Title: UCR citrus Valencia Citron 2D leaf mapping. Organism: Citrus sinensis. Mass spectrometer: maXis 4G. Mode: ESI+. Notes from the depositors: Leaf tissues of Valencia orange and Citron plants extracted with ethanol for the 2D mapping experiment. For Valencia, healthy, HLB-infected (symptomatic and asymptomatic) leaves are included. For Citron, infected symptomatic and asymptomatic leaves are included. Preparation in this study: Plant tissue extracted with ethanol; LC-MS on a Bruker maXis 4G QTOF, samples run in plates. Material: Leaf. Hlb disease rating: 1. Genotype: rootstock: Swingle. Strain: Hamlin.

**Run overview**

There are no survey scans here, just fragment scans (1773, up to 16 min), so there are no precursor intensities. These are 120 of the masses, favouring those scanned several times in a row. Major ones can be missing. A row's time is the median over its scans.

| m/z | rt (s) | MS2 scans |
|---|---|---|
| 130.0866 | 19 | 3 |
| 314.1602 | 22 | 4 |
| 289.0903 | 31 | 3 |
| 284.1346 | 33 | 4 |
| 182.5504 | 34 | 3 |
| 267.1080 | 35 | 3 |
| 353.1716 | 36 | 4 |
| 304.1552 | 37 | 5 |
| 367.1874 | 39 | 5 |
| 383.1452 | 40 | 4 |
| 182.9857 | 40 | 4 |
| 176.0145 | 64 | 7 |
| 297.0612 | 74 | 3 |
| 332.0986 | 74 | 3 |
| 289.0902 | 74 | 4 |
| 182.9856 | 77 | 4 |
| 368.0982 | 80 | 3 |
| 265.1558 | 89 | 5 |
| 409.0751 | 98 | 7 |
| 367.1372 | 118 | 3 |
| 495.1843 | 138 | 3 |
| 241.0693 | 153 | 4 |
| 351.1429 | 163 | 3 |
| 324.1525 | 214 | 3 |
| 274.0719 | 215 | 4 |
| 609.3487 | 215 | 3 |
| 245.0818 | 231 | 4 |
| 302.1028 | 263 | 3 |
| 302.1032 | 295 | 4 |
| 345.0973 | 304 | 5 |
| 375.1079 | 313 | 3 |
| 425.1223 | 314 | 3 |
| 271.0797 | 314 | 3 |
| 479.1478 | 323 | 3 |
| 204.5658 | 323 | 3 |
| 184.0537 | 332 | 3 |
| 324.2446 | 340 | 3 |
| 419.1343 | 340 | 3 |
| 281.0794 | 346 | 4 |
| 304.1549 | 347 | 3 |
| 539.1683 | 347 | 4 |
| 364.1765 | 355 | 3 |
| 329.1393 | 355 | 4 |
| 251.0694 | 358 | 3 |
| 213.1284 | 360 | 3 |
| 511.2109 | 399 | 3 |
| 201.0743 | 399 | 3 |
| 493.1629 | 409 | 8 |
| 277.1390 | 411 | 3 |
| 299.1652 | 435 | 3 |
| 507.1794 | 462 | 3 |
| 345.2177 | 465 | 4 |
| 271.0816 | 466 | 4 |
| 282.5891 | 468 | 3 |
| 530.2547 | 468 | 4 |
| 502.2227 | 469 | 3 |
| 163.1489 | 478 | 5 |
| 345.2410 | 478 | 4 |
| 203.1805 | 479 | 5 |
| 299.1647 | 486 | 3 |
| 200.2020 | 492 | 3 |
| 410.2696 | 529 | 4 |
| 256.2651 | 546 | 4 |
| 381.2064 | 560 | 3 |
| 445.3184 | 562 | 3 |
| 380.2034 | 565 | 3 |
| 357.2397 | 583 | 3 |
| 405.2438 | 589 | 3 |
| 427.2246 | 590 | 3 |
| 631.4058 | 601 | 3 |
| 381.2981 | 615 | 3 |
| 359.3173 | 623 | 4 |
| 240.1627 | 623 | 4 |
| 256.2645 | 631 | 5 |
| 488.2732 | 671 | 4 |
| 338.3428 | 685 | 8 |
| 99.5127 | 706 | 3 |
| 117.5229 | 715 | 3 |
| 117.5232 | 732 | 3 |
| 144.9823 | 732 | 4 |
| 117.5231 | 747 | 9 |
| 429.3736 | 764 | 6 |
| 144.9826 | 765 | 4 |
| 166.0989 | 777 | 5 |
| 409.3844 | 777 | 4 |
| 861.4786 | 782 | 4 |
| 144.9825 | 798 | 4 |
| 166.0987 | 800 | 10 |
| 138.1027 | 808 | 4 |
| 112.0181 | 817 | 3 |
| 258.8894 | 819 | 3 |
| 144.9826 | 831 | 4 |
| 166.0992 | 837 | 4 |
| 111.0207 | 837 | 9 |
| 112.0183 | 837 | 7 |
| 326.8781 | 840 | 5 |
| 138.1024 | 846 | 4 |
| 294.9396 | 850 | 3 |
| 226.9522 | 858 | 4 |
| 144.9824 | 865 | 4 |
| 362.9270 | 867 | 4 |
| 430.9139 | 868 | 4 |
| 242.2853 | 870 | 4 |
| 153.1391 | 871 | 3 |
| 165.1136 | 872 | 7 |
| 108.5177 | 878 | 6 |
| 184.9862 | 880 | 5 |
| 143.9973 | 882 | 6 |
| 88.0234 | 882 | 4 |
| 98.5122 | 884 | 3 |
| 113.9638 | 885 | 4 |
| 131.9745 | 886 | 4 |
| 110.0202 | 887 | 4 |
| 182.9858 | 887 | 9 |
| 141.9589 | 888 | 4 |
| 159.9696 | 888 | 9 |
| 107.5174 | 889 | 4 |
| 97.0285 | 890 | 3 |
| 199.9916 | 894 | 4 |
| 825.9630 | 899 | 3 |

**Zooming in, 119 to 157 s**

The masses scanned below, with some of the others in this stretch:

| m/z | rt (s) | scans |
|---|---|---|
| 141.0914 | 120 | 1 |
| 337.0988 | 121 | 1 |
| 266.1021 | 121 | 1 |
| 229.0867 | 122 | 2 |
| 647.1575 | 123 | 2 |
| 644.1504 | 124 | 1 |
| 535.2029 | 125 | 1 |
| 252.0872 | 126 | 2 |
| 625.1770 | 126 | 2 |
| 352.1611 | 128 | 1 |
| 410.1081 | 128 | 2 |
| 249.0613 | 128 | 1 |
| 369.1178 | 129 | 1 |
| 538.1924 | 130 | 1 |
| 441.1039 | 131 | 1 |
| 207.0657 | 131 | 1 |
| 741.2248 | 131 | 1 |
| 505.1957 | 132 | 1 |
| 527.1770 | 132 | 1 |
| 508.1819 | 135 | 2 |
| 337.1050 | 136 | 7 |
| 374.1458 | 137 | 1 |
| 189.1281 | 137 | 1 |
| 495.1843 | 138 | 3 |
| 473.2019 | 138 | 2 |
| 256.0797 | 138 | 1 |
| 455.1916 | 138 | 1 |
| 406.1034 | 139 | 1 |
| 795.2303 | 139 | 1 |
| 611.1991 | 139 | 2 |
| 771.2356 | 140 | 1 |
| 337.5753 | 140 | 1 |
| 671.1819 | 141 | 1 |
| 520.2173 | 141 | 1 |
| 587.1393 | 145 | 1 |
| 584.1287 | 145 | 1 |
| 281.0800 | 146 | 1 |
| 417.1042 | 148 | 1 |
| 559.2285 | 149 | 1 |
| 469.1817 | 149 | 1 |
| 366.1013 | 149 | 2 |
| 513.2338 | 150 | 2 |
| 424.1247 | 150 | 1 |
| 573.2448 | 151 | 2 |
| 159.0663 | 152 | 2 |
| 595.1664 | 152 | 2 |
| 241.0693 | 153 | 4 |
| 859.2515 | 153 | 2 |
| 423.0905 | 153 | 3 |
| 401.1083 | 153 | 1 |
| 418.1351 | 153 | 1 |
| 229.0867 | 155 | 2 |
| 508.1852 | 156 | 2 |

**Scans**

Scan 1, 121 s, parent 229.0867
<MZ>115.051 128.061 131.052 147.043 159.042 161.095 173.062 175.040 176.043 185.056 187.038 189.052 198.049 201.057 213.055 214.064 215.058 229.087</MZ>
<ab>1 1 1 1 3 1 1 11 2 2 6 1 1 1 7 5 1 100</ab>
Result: Likely formula C14H12O3 ([M+H]+, ion C14H13O3+). Likely class: Coumarins and derivatives. This scan alone may not settle the call.
Fragment ions: 229.087: precursor; 213.055: C13H9O3+; 187.038: C11H7O3+; 175.040: C10H7O3+; 147.043: C9H7O2+
Candidates for C14H12O3 [M+H]+, with the chance of each: Seselin, CC1(C)C=Cc2c(ccc3ccc(=O)oc23)O1: 0.08; angenomalin, C=C(C)C1Cc2c(ccc3ccc(=O)oc23)O1: 0.07; not listed: 0.85

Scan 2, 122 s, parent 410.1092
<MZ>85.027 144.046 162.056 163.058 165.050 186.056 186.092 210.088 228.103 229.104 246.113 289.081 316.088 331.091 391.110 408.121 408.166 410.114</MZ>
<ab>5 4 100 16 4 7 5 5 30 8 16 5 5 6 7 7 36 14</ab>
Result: Tentative composition C18H20NO10+. This scan alone may not settle the call.

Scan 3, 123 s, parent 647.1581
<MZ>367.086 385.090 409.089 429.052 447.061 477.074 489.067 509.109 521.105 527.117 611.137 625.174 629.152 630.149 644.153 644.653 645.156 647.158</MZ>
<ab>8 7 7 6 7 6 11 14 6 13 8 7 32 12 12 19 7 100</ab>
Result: Tentative composition C28H32NaO16+.
Fragment ions: 629.152: C28H30NaO15+
Candidates for C28H32O16 [M+Na]+, with the chance of each: COc1ccc(-c2cc(=O)c3c(O)c(C4OC(CO)C(O)C(O)C4O)c(O)c(C4OC(CO)C(O)C(O)C4O)c3o2)cc1O: 0.05; 3,8-Di-C-glucopyranosyldiosmetin, COc1ccc(-c2oc3c(C4OC(CO)C(O)C(O)C4O)c(O)cc(O)c3c(=O)c2C2OC(CO)C(O)C(O)C2O)cc1O: 0.03; COc1cc(-c2cc(=O)c3c(O)c(C4OC(CO)C(O)C(O)C4O)c(O)c(C4OC(CO)C(O)C(O)C4O)c3o2)ccc1O: 0.03; not listed: 0.89

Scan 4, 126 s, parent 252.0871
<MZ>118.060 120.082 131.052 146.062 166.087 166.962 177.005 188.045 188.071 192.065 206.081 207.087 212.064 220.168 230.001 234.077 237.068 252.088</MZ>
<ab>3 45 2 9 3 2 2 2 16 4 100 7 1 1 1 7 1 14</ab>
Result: Likely n-carboxyacetyl-d-phenylalanine, O=C(O)CC(=O)NC(Cc1ccccc1)C(=O)O (C12H13NO5, [M+H]+). Likely class: Carboxylic acids and derivatives.
Fragment ions: 252.088: precursor; 234.077: C12H12NO4+; 206.081: C11H12NO3+; 188.071: C11H10NO2+; 120.082: C8H10N+ phenylalanine immonium
Candidates for C12H13NO5 [M+H]+, with the chance of each: n-carboxyacetyl-d-phenylalanine, O=C(O)CC(=O)NC(Cc1ccccc1)C(=O)O: 0.74; not listed: 0.26

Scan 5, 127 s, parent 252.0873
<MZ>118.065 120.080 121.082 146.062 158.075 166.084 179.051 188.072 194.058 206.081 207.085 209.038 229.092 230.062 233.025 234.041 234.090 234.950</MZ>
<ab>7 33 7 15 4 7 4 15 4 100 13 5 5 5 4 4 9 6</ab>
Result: [M+H]+ of C12H13NO5; best candidate, uncertain: n-carboxyacetyl-d-phenylalanine, O=C(O)CC(=O)NC(Cc1ccccc1)C(=O)O. This scan alone may not settle the call.
Fragment ions: 206.081: C11H12NO3+; 188.072: C11H10NO2+; 120.080: C8H10N+; 118.065: C8H8N+
Candidates for C12H13NO5 [M+H]+, with the chance of each: n-carboxyacetyl-d-phenylalanine, O=C(O)CC(=O)NC(Cc1ccccc1)C(=O)O: 0.58; not listed: 0.42

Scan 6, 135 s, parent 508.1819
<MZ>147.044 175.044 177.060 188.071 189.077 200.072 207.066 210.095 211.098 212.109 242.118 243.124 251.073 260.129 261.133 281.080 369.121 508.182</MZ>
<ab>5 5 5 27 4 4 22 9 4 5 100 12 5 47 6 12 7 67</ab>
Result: Likely formula C24H29NO11 ([M+H]+, ion C24H30NO11+). Likely class: Quinolines and derivatives.
Fragment ions: 508.182: precursor; 281.080: C17H13O4+; 260.129: C15H18NO3+; 242.118: C15H16NO2+; 212.109: C14H14NO+; 207.066: C11H11O4+; 200.072: C12H10NO2+; 188.071: C11H10NO2+; 147.044: C9H7O2+

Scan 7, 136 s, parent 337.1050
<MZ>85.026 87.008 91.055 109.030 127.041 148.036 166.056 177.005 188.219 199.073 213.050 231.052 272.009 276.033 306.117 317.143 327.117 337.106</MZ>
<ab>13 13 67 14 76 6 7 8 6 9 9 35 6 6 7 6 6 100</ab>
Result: By mass alone: 91.055 C7H7+, 87.008 C3H3O3+. Possible markers: 91.055 (benzyl or tropylium). Formula: undetermined. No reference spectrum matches.

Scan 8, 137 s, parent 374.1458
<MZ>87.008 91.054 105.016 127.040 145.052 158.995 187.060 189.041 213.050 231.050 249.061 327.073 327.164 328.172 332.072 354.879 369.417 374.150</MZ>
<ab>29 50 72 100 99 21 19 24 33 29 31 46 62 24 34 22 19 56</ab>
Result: By mass alone: 91.054 C7H7+, 87.008 C3H3O3+. Possible markers: 91.054 (benzyl or tropylium). Formula: undetermined. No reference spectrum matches.

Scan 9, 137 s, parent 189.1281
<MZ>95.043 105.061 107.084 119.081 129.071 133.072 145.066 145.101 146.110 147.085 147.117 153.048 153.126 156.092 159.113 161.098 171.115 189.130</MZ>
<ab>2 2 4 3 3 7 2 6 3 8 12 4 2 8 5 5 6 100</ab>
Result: Mass differences fit C2H2O to 147.117. By mass alone: 147.117 C11H15+, 145.101 C11H13+. Formula: undetermined. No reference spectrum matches.

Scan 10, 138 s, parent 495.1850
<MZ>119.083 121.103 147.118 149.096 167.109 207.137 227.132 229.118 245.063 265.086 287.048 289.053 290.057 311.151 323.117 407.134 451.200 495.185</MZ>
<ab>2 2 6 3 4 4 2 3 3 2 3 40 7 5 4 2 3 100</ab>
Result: Likely formula C22H32O11 ([M+Na]+, ion C22H32NaO11+). This scan alone may not settle the call.
Fragment ions: 495.185: precursor; 311.151: C16H23O6+; 265.086: C17H13O3+; 229.118: C13H18NaO2+; 149.096: C10H13O+

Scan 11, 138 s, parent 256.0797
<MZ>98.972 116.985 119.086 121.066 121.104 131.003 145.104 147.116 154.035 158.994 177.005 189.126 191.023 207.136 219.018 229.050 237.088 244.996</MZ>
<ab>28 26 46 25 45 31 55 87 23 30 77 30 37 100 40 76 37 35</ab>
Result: Formula: undetermined. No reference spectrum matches.

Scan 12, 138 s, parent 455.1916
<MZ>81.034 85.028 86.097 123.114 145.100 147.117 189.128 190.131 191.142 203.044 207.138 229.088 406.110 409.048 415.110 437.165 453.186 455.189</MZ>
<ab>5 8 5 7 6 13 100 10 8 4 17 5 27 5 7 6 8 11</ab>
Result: Tentative composition C22H31O10+.
Fragment ions: 455.189: precursor; 229.088: C14H13O3+; 207.138: C13H19O2+; 191.142: C13H19O+; 189.128: C13H17O+; 147.117: C11H15+; 145.100: C11H13+; 85.028: C4H5O2+; 81.034: C5H5O+

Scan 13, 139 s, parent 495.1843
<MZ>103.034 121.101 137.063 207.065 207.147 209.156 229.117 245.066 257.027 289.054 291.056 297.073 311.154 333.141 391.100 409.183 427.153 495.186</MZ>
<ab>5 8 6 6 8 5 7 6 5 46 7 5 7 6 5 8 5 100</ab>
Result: Likely formula C22H32O11 ([M+Na]+, ion C22H32NaO11+). This scan alone may not settle the call.
Fragment ions: 495.186: precursor; 427.153: C18H28NaO10+; 409.183: C19H30NaO8+; 333.141: C11H25O11+; 245.066: C10H13O7+; 207.065: C11H11O4+; 121.101: C9H13+

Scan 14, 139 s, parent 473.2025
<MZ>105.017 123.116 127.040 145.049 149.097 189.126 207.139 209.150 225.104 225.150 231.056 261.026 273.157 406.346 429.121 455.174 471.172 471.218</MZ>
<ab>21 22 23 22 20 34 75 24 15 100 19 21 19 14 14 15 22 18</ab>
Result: Appears at about the same time as scan 10, and together they fit one molecule, C22H32O11, as [M+Na]+ there and [M+H]+ here. That would make the ion C22H33O11+.

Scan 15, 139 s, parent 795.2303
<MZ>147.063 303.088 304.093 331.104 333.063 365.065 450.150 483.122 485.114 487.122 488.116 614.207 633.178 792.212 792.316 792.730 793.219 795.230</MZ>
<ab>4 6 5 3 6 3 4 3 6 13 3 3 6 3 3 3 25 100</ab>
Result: Tentative composition C34H44NaO20+.
Fragment ions: 795.230: precursor; 633.178: C28H34NaO15+; 333.063: C16H13O8+; 331.104: C14H19O9+; 303.088: C16H15O6+

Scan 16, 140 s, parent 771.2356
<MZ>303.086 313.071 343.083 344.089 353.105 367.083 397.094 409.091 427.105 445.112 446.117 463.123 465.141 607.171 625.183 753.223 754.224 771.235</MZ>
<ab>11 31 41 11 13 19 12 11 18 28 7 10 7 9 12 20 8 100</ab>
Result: Tentatively 7-O-[alpha-rhamnosyl-(1->2)-glucosyl]isoscoparin, COc1cc(-c2cc(=O)c3c(O)c(C4OC(CO)C(O)C(O)C4O)c(OC4OC(CO)C(O)C(O)C4OC4OC(C)C(O)C(O)C4O)cc3o2)ccc1O or a related isomer (C34H42O20, [M+H]+). Likely class: Flavonoids.
Fragment ions: 771.235: precursor; 753.223: C34H41O19+; 463.123: C22H23O11+; 445.112: C22H21O10+; 409.091: C22H17O8+; 367.083: C20H15O7+; 353.105: C13H21O11+; 343.083: C18H15O7+; 313.071: C17H13O6+; 303.086: C16H15O6+

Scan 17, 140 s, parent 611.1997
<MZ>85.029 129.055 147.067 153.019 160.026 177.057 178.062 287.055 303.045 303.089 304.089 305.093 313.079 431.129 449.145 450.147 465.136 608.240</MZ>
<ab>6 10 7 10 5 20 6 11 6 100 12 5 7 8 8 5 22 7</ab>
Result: Tentatively Hesperidin, COc1ccc(C2CC(=O)c3c(O)cc(OC4OC(COC5OC(C)C(O)C(O)C5O)C(O)C(O)C4O)cc3O2)cc1O or a related isomer (C28H34O15, [M+H]+). Likely class: Flavonoids.
Fragment ions: 465.136: C22H25O11+; 449.145: C22H25O10+; 313.079: C10H17O11+; 303.089: C9H19O11+; 287.055: C15H11O6+; 153.019: C7H5O4+; 129.055: C6H9O3+; 85.029: C4H5O2+

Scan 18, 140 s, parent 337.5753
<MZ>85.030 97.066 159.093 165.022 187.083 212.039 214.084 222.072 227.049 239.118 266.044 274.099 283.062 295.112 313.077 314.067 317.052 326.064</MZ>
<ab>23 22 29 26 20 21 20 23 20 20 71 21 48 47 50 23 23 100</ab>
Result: By mass alone: 97.066 C6H9O+. Formula: undetermined. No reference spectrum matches.

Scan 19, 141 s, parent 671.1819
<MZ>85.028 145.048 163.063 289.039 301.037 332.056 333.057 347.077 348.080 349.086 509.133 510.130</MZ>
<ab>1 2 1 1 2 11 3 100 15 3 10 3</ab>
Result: Likely formula C29H34O18 ([M+H]+, ion C29H35O18+). Likely class: Flavonoids.
Fragment ions: 347.077: C17H15O8+
Candidates for C29H34O18 [M+H]+, with the chance of each: COc1cc(-c2oc3cc(O)c(OC)c(O)c3c(=O)c2OC2OC(COC3OC(CO)C(O)C(O)C3O)C(O)C(O)C2O)ccc1O: 0.08; Limocitrin 3-O-sophoroside, COc1cc(-c2oc3c(OC)c(O)cc(O)c3c(=O)c2OC2OC(CO)C(O)C(O)C2OC2OC(CO)C(O)C(O)C2O)ccc1O: 0.03; COc1cc(-c2oc3c(OC)c(O)cc(O)c3c(=O)c2OC2OC(COC3OC(CO)C(O)C(O)C3O)C(O)C(O)C2O)ccc1O (in silico): 0.03; not listed: 0.86

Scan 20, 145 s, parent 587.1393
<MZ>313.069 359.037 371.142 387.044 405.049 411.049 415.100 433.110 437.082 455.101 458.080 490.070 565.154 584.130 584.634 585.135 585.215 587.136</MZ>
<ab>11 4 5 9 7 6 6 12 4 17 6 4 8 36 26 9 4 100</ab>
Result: Tentative composition C26H28NaO14+. This scan alone may not settle the call.

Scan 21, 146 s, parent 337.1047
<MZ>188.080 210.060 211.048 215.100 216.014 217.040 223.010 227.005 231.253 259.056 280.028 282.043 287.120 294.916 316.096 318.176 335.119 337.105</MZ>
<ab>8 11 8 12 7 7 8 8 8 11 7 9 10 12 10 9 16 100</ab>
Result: Mass differences fit C6H6 to 259.056. Formula: undetermined. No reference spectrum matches.

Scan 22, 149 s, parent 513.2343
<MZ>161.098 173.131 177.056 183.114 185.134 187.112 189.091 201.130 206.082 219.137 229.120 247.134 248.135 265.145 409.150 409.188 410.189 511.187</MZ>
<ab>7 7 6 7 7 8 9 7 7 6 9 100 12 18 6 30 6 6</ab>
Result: Likely formula C25H36O11 ([M+H]+, ion C25H37O11+).
Fragment ions: 409.188: C21H29O8+; 409.150: C20H25O9+; 265.145: C15H21O4+; 247.134: C15H19O3+; 229.120: C15H17O2+; 219.137: C14H19O2+; 189.091: C12H13O2+; 187.112: C13H15O+; 177.056: C10H9O3+; 173.131: C13H17+

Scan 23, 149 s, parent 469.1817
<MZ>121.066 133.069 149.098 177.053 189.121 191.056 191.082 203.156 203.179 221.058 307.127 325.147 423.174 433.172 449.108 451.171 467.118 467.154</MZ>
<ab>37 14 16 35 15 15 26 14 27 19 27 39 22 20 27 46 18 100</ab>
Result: Mass differences fit H2O to 451.171, CH2O2 to 423.174, C6H10O5 to 307.127. Formula: undetermined. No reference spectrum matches.

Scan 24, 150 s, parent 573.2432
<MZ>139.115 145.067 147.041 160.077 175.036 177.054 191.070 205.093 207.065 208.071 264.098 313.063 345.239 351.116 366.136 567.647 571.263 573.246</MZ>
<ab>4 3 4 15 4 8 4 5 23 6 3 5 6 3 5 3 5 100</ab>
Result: Tentative composition C29H37N2O10+. This scan alone may not settle the call.
Fragment ions: 573.246: precursor; 366.136: C21H20NO5+; 207.065: C11H11O4+; 191.070: C11H11O3+; 177.054: C10H9O3+; 175.036: C5H7N2O5+; 147.041: C4H7N2O4+

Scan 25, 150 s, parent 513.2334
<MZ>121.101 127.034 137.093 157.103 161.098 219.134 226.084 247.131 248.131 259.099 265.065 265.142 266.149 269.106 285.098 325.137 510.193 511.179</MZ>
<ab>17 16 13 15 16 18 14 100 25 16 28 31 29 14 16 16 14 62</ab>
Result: Ion formula C25H37O11+; adduct and structure open. This scan alone may not settle the call.

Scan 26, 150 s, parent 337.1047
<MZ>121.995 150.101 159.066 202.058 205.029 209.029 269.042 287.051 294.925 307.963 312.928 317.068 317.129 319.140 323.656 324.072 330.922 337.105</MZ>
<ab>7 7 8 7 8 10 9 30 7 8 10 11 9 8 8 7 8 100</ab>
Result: Mass differences fit C5H8 to 269.042. Formula: undetermined. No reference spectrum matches.

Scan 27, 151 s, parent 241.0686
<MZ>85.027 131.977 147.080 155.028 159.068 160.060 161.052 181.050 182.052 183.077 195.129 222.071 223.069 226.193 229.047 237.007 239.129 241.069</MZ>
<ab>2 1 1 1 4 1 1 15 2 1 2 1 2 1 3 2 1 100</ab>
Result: [M+Na]+ of C9H14O6; best candidate, uncertain: triacetin, CC(=O)OCC(COC(C)=O)OC(C)=O. This scan alone may not settle the call.
Fragment ions: 241.069: precursor; 181.050: C9H9O4+
Candidates for C9H14O6 [M+Na]+, with the chance of each: triacetin, CC(=O)OCC(COC(C)=O)OC(C)=O: 0.69; dimethyl 3-acetyloxypentanedioate, COC(=O)CC(CC(=O)OC)OC(C)=O: 0.03; not listed: 0.28

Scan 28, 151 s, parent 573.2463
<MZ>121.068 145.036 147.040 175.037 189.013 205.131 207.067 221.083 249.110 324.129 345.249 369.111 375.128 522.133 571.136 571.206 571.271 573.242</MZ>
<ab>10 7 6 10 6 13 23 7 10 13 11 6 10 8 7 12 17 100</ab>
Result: Tentative composition C29H37N2O10+. This scan alone may not settle the call.
Fragment ions: 573.242: precursor; 375.128: C16H23O10+; 369.111: C19H17N2O6+; 324.129: C12H22NO9+; 189.013: C5H5N2O6+; 175.037: C10H7O3+; 147.040: C4H7N2O4+

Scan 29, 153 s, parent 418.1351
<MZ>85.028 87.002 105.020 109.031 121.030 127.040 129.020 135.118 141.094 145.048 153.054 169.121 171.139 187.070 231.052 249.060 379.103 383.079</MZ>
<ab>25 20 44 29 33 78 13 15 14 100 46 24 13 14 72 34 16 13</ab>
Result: Ion formula C17H24NO11+; adduct and structure open.
Fragment ions: 249.060: C9H13O8+; 231.052: C9H11O7+; 171.139: C10H19O2+; 169.121: C10H17O2+; 153.054: C8H9O3+; 135.118: C10H15+; 129.020: C5H5O4+; 127.040: C6H7O3+; 85.028: C4H5O2+

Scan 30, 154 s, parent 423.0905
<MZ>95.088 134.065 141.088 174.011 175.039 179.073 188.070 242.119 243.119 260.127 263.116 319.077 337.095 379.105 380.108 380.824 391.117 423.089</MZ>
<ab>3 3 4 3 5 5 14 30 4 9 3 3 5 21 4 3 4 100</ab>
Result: Tentative composition C17H20NaO11+. This scan alone may not settle the call.

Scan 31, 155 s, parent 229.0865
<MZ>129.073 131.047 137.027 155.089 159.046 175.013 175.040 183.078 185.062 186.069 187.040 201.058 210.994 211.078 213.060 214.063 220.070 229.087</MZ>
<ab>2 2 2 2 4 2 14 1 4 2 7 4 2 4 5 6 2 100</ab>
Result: Ion formula C14H13O3+; adduct and structure open. This scan alone may not settle the call.

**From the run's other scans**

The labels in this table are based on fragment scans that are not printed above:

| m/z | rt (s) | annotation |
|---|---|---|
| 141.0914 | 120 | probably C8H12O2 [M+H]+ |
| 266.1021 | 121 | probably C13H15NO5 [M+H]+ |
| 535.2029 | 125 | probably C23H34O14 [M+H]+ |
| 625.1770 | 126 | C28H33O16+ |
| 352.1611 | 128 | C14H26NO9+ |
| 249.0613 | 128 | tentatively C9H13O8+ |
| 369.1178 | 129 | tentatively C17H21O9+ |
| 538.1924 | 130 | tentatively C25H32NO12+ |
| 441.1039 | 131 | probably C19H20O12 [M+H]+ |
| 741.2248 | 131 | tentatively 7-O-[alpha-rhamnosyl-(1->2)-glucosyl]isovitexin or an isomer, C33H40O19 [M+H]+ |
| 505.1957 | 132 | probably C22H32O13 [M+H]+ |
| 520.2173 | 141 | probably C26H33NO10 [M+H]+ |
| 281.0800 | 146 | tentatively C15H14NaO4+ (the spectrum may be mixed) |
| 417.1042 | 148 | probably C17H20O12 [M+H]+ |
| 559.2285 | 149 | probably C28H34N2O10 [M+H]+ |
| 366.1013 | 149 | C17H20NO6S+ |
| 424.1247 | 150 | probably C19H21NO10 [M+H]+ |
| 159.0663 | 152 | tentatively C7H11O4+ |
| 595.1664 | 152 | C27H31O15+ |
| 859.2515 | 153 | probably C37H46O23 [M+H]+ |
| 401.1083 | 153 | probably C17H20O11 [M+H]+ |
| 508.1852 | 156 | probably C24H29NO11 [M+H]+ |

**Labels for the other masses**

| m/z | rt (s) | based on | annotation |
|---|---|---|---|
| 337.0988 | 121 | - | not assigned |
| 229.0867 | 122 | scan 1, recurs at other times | probably C14H12O3 [M+H]+ (perhaps background, or a peak's tail) |
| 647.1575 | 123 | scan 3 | tentatively C28H32NaO16+ |
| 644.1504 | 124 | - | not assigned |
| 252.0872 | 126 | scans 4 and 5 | likely n-carboxyacetyl-d-phenylalanine, C12H13NO5 [M+H]+ |
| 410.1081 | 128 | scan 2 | tentatively C18H20NO10+ |
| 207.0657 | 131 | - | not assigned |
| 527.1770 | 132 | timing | probably [M+Na]+ of the molecule that gives 505.1957 (C22H32O13) |
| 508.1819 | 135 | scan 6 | probably C24H29NO11 [M+H]+ |
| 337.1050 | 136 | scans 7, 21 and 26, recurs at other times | not assigned (perhaps background, or a peak's tail) |
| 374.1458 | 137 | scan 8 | not assigned |
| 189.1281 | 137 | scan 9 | not assigned |
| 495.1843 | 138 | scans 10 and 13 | probably C22H32O11 [M+Na]+ |
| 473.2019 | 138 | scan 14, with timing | probably [M+H]+ of the molecule that gives 495.1843 (C22H32O11) |
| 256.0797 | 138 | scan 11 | not assigned |
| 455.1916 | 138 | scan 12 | tentatively C22H31O10+ |
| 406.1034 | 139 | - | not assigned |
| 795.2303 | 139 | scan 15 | tentatively C34H44NaO20+ |
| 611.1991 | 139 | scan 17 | tentatively Hesperidin or an isomer, C28H34O15 [M+H]+ |
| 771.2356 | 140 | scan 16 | tentatively 7-O-[alpha-rhamnosyl-(1->2)-glucosyl]isoscoparin or an isomer, C34H42O20 [M+H]+ |
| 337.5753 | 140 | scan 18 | not assigned |
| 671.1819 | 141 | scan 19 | probably C29H34O18 [M+H]+ |
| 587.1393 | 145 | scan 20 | tentatively C26H28NaO14+ |
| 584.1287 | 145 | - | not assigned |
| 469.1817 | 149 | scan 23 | not assigned |
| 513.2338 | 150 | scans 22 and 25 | probably C25H36O11 [M+H]+ |
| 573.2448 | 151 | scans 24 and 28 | tentatively C29H37N2O10+ |
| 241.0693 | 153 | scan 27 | tentatively triacetin, C9H14O6 [M+Na]+ |
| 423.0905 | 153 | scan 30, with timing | probably [M+Na]+ of the molecule that gives 401.1083 (C17H20O11) |
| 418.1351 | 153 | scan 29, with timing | probably [M+NH4]+ of the molecule that gives 401.1083 (C17H20O11) |
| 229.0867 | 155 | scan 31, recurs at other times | probably C14H13O3+ (perhaps background, or a peak's tail) |

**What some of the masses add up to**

- At 132 s, 2 masses probably come from one molecule, C22H32O13: 505.1957 [M+H]+ and 527.1770 [M+Na]+.
- At 138 s, 2 masses probably come from one molecule, C22H32O11: 495.1843 [M+Na]+ and 473.2019 [M+H]+.
- At 153 s, 3 masses probably come from one molecule, C17H20O11: 401.1083 [M+H]+, 423.0905 [M+Na]+ and 418.1351 [M+NH4]+.